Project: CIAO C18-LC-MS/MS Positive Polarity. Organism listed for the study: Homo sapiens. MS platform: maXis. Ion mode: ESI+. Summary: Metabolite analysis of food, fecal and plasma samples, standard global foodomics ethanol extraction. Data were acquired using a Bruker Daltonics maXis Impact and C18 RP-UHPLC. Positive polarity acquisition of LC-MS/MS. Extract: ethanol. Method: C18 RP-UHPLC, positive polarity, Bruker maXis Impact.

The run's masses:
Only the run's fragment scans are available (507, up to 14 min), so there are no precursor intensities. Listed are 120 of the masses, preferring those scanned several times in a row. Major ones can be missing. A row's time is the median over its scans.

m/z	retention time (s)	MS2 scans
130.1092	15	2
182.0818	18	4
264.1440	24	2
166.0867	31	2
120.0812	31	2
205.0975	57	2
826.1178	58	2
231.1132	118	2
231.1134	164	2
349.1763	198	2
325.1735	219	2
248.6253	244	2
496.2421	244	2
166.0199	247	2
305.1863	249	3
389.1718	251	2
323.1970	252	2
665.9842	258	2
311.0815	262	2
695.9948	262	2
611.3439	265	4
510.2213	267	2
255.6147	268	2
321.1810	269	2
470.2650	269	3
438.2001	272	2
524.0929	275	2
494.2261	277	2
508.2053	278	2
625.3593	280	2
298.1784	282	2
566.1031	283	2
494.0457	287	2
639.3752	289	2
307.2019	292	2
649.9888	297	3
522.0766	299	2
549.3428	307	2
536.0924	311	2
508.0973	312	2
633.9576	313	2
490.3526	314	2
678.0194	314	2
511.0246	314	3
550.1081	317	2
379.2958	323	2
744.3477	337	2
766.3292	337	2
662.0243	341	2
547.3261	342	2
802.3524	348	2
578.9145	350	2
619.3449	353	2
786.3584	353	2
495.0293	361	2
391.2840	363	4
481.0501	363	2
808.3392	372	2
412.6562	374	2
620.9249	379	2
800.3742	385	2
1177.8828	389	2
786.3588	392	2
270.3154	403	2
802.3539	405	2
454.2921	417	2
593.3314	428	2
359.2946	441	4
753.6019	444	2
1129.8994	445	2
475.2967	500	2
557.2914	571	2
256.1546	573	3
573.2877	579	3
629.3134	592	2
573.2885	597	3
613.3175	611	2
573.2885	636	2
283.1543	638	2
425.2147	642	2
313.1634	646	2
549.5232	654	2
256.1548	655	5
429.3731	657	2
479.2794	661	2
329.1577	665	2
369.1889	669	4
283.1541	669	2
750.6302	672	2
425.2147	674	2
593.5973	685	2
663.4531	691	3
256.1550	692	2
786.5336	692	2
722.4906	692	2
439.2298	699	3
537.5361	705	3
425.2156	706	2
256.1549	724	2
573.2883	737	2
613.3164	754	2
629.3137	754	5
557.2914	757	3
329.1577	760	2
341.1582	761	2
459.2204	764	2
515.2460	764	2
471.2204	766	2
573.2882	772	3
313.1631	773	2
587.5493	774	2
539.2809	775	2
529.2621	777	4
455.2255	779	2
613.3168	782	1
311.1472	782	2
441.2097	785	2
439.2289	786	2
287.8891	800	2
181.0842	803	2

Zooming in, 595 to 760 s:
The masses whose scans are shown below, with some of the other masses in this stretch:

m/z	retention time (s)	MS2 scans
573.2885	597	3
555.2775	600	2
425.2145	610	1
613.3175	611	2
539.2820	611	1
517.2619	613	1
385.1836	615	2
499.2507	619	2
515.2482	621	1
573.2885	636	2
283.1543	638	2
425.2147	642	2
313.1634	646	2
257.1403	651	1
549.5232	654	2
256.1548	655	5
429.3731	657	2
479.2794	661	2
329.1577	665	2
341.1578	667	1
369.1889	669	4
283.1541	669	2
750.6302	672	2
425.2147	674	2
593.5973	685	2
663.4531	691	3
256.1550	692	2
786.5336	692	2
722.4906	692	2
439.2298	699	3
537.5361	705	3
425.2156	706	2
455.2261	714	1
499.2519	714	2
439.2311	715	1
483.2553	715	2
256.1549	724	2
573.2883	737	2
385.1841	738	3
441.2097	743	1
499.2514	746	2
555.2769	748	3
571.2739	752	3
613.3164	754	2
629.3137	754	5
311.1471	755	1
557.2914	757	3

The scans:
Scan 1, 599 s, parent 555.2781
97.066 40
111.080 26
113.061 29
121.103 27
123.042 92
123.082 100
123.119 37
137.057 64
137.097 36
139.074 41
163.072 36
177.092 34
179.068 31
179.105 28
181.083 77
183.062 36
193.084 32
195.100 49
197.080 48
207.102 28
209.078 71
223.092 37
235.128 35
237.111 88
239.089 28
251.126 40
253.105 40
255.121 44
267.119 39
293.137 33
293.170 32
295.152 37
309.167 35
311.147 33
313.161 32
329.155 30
Fragments with one fitting formula: 137.097 C9H13O+.

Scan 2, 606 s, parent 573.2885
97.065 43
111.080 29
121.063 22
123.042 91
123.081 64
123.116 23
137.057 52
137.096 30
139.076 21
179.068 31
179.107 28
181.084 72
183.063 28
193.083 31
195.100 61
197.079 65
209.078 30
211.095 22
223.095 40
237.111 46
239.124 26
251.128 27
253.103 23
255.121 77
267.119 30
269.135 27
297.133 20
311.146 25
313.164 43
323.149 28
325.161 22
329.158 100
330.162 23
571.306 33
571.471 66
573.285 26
Formula candidates: C26H46NaO12+, score 0.10.

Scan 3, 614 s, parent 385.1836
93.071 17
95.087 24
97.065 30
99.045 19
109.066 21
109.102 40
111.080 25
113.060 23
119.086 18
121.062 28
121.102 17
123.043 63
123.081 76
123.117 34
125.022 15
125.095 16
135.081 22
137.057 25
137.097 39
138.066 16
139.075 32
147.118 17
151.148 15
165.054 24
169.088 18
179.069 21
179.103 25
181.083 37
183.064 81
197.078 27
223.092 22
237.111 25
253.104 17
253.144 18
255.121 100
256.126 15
Losses from the precursor: C5H8O4 to 253.144. Fragments with one fitting formula: 147.118 C11H15+, 123.117 C9H15+, 121.102 C9H13+, 119.086 C9H11+, 109.102 C8H13+, 95.087 C7H11+, 93.071 C7H9+. Formula candidates: C17H30NaO8+, score 0.16. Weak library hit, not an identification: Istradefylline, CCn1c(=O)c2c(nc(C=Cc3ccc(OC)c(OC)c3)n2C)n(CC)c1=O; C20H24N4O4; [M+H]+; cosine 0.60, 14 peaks.

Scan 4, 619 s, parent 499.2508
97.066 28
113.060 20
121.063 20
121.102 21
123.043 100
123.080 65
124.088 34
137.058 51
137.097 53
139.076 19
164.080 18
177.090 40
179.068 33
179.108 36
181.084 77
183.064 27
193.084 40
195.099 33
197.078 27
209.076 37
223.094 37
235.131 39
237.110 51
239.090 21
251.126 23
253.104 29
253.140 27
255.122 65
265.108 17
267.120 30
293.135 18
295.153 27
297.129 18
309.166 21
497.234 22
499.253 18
Tentative composition C23H40NaO10+.
Peak assignments: 97.066 = C6H9O+ | 113.060 = C6H9O2+ | 121.063 = C6H10NaO+ | 121.102 = C9H13+ | 137.097 = C9H13O+ | 139.076 = C8H11O2+ | 177.090 = C9H14NaO2+ | 179.068 = C8H12NaO3+ | 179.108 = C11H15O2+ | 193.084 = C9H14NaO3+ | 223.094 = C10H16NaO4+ | 235.131 = C12H20NaO3+ | 239.090 = C10H16NaO5+ | 251.126 = C12H20NaO4+ | 253.140 = C12H22NaO4+ | 265.108 = C14H17O5+ | 267.120 = C12H20NaO5+ | 293.135 = C14H22NaO5+ | 297.129 = C13H22NaO6+ | 309.166 = C15H26NaO5+ | 499.253 = precursor

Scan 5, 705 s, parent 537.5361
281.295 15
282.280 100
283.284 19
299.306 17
Tentatively N-[2-(hexadecanoylamino)ethyl]hexadecanamide, CCCCCCCCCCCCCCCC(=O)NCCNC(=O)CCCCCCCCCCCCCCC or a related isomer (C34H68N2O2, [M+H]+). Likely class: Fatty Acyls.
Peak assignments: 281.295 = C18H37N2+ | 282.280 = C18H36NO+ | 299.306 = C18H39N2O+

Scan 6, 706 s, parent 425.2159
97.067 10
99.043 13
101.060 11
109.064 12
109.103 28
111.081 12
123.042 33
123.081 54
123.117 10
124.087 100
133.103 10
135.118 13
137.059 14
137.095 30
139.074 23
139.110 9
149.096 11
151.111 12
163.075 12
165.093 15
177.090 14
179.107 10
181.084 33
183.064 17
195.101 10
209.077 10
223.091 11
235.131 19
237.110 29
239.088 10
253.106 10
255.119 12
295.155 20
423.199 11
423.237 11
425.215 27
Likely formula C20H34O8 ([M+Na]+, ion C20H34NaO8+). This scan alone may not settle the call.
Peak assignments: 99.043 = C3H8NaO2+ | 101.060 = C5H9O2+ | 109.103 = C8H13+ | 111.081 = C7H11O+ | 123.117 = C9H15+ | 133.103 = C10H13+ | 135.118 = C10H15+ | 137.095 = C7H14NaO+ | 139.110 = C7H16NaO+ | 149.096 = C10H13O+ | 151.111 = C10H15O+ | 163.075 = C10H11O2+ | 165.093 = C10H13O2+ | 177.090 = C9H14NaO2+ | 179.107 = C11H15O2+ | 235.131 = C12H20NaO3+ | 239.088 = C10H16NaO5+ | 295.155 = C16H23O5+ | 425.215 = precursor

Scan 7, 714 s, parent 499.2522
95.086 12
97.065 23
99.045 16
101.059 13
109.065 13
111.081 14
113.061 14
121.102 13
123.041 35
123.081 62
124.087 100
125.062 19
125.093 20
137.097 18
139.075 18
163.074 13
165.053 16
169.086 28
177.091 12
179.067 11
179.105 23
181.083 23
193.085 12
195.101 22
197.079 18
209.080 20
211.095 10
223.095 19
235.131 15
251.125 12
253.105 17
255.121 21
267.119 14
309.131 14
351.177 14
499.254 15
Tentative composition C23H40NaO10+.
Peak assignments: 95.086 = C7H11+ | 97.065 = C6H9O+ | 99.045 = C5H7O2+ | 101.059 = C5H9O2+ | 109.065 = C7H9O+ | 111.081 = C7H11O+ | 113.061 = C6H9O2+ | 121.102 = C9H13+ | 137.097 = C9H13O+ | 139.075 = C8H11O2+ | 163.074 = C8H12NaO2+ | 165.053 = C7H10NaO3+ | 169.086 = C9H13O3+ | 177.091 = C11H13O2+ | 179.067 = C8H12NaO3+ | 179.105 = C9H16NaO2+ | 211.095 = C9H16NaO4+ | 223.095 = C10H16NaO4+ | 251.125 = C12H20NaO4+ | 253.105 = C11H18NaO5+ | 267.119 = C21H15+ | 309.131 = C14H22NaO6+ | 351.177 = C17H28NaO6+ | 499.254 = precursor

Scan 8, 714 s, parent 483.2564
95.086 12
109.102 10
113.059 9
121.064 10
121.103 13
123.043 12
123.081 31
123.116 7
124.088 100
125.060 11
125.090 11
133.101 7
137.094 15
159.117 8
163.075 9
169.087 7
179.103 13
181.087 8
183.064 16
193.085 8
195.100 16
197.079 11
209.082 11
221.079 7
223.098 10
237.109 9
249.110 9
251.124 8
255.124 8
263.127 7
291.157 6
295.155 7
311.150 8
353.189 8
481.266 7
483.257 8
Fragments with one fitting formula: 159.117 C12H15+, 133.101 C10H13+, 109.102 C8H13+, 95.086 C7H11+. Formula candidates: C23H40NaO9+, score 0.13.

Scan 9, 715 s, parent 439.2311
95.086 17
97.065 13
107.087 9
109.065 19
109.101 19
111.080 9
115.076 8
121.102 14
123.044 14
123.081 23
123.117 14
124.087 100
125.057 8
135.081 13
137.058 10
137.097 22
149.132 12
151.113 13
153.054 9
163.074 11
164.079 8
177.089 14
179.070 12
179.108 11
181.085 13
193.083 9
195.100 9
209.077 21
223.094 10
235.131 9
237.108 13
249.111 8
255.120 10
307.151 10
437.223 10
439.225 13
Fragments with one fitting formula: 137.097 C9H13O+, 123.117 C9H15+, 121.102 C9H13+, 107.087 C8H11+, 95.086 C7H11+. Formula candidates: C21H36NaO8+, score 0.14.

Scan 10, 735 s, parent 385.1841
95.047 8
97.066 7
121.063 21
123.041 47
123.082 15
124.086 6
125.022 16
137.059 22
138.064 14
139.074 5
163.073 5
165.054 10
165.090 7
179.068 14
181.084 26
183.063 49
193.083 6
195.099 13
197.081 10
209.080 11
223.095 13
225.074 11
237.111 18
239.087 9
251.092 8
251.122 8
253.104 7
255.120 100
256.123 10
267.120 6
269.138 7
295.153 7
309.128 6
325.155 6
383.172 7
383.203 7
Tentative composition C17H30NaO8+.
Peak assignments: 95.047 = C4H8NaO+ | 97.066 = C6H9O+ | 121.063 = C6H10NaO+ | 125.022 = C4H6NaO3+ | 163.073 = C8H12NaO2+ | 165.054 = C9H9O3+ | 179.068 = C8H12NaO3+ | 183.063 = C7H12NaO4+ | 193.083 = C9H14NaO3+ | 223.095 = C10H16NaO4+ | 225.074 = C9H14NaO5+ | 253.104 = C11H18NaO5+ | 267.120 = C12H20NaO5+

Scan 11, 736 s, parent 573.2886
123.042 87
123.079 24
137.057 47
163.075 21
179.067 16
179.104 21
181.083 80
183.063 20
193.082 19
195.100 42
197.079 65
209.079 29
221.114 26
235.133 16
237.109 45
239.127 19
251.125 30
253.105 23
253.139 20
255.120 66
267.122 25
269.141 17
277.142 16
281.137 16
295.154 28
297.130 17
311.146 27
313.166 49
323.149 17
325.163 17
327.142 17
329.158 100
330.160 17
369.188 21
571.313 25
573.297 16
Formula candidates: C26H46NaO12+, score 0.12.

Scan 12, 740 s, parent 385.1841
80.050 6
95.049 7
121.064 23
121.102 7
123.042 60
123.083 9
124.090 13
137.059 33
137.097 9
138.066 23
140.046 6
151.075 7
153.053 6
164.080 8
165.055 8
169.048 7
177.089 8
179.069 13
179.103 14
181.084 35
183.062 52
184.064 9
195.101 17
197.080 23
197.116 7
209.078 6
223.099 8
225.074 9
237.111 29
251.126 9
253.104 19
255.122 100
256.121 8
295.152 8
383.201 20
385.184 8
Tentative composition C17H30NaO8+.
Peak assignments: 95.049 = C6H7O+ | 121.064 = C8H9O+ | 121.102 = C9H13+ | 137.097 = C9H13O+ | 151.075 = C9H11O2+ | 153.053 = C6H10NaO3+ | 165.055 = C9H9O3+ | 177.089 = C9H14NaO2+ | 179.069 = C8H12NaO3+ | 183.062 = C7H12NaO4+ | 225.074 = C9H14NaO5+ | 251.126 = C12H20NaO4+ | 253.104 = C11H18NaO5+ | 295.152 = C14H24NaO5+ | 385.184 = precursor

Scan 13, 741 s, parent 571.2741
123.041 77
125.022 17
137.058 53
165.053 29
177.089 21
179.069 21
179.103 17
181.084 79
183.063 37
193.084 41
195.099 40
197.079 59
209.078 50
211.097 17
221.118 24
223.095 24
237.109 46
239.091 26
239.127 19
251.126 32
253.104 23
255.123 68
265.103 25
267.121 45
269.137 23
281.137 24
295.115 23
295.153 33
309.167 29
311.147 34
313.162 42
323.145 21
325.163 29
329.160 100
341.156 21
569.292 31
Formula candidates: C26H44NaO12+, score 0.08.

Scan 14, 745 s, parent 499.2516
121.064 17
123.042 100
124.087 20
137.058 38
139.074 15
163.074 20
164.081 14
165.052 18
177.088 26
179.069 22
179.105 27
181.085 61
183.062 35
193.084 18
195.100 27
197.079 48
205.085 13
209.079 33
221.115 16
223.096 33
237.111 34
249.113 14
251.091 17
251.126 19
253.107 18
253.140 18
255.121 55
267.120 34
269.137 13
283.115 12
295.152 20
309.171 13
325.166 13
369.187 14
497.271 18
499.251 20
Formula candidates: C23H40NaO10+, score 0.15.

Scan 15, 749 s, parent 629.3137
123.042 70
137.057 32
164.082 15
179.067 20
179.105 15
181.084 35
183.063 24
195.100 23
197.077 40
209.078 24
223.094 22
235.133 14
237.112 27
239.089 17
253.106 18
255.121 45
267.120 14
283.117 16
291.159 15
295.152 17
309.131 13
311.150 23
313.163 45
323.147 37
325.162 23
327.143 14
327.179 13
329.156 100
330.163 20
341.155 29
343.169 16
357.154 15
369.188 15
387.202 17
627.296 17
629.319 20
Formula candidates: C29H50NaO13+, score 0.13.

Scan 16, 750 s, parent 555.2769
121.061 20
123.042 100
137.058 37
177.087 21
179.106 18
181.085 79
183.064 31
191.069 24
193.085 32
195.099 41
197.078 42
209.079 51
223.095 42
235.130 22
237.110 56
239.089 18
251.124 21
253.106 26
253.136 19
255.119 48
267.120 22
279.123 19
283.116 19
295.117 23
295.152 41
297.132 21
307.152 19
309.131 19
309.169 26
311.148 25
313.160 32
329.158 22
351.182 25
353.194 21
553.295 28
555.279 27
Formula candidates: C26H44NaO11+, score 0.13.

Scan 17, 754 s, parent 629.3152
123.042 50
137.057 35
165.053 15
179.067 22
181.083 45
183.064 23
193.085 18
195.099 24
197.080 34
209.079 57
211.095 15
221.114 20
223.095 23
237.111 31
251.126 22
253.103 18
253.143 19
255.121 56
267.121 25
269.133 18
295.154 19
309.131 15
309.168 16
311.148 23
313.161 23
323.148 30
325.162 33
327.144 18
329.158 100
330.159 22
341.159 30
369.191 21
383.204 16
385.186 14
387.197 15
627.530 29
Formula candidates: C29H50NaO13+, score 0.12.

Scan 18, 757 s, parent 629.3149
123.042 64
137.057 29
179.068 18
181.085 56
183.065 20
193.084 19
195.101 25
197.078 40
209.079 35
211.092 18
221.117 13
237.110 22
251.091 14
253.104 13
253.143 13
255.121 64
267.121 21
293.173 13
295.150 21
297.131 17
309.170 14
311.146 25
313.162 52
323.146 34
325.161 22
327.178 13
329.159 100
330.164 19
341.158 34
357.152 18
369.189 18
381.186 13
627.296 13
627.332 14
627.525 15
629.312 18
Formula candidates: C29H50NaO13+, score 0.12.

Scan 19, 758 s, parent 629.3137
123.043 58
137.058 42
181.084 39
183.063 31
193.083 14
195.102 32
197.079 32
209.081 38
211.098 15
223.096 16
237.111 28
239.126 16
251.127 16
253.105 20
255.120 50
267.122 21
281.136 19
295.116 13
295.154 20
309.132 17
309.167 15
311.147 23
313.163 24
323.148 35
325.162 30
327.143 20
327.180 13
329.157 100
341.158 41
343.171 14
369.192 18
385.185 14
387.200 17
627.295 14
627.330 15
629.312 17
Formula candidates: C29H50NaO13+, score 0.11.

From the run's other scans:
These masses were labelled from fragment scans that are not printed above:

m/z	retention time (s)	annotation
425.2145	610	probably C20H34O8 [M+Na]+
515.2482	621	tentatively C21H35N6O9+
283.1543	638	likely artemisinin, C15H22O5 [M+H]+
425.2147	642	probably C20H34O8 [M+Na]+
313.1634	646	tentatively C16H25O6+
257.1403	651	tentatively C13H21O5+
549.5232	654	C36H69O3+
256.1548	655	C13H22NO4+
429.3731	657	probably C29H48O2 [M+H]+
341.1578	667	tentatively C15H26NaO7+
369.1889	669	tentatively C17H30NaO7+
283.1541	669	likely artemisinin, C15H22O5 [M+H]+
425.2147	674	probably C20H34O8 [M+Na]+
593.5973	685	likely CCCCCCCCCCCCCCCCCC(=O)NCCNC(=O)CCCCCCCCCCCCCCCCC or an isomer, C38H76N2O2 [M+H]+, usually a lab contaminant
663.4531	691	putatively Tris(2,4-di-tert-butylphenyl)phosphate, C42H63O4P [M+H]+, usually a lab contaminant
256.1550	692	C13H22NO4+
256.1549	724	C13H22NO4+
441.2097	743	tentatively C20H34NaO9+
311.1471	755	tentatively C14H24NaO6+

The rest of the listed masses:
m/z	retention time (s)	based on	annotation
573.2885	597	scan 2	unknown
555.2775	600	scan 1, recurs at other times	unknown (perhaps background, or a peak's tail)
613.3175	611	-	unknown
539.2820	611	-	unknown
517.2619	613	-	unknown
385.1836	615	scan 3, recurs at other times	unknown (perhaps background, or a peak's tail)
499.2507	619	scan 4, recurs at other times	tentatively C23H40NaO10+ (perhaps background, or a peak's tail)
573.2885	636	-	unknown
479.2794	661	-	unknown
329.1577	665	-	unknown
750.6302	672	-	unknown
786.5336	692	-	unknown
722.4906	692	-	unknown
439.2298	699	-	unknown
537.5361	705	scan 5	tentatively N-[2-(hexadecanoylamino)ethyl]hexadecanamide or an isomer, C34H68N2O2 [M+H]+, usually a lab contaminant
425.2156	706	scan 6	probably C20H34O8 [M+Na]+
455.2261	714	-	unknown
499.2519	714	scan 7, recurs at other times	tentatively C23H40NaO10+ (perhaps background, or a peak's tail)
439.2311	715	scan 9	unknown
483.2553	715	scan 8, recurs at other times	unknown (perhaps background, or a peak's tail)
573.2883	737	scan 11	unknown
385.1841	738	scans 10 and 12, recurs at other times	tentatively C17H30NaO8+ (perhaps background, or a peak's tail)
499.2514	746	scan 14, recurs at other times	unknown (perhaps background, or a peak's tail)
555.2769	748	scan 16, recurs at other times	unknown (perhaps background, or a peak's tail)
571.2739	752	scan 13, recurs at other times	unknown (perhaps background, or a peak's tail)
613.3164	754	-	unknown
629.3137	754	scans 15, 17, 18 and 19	unknown
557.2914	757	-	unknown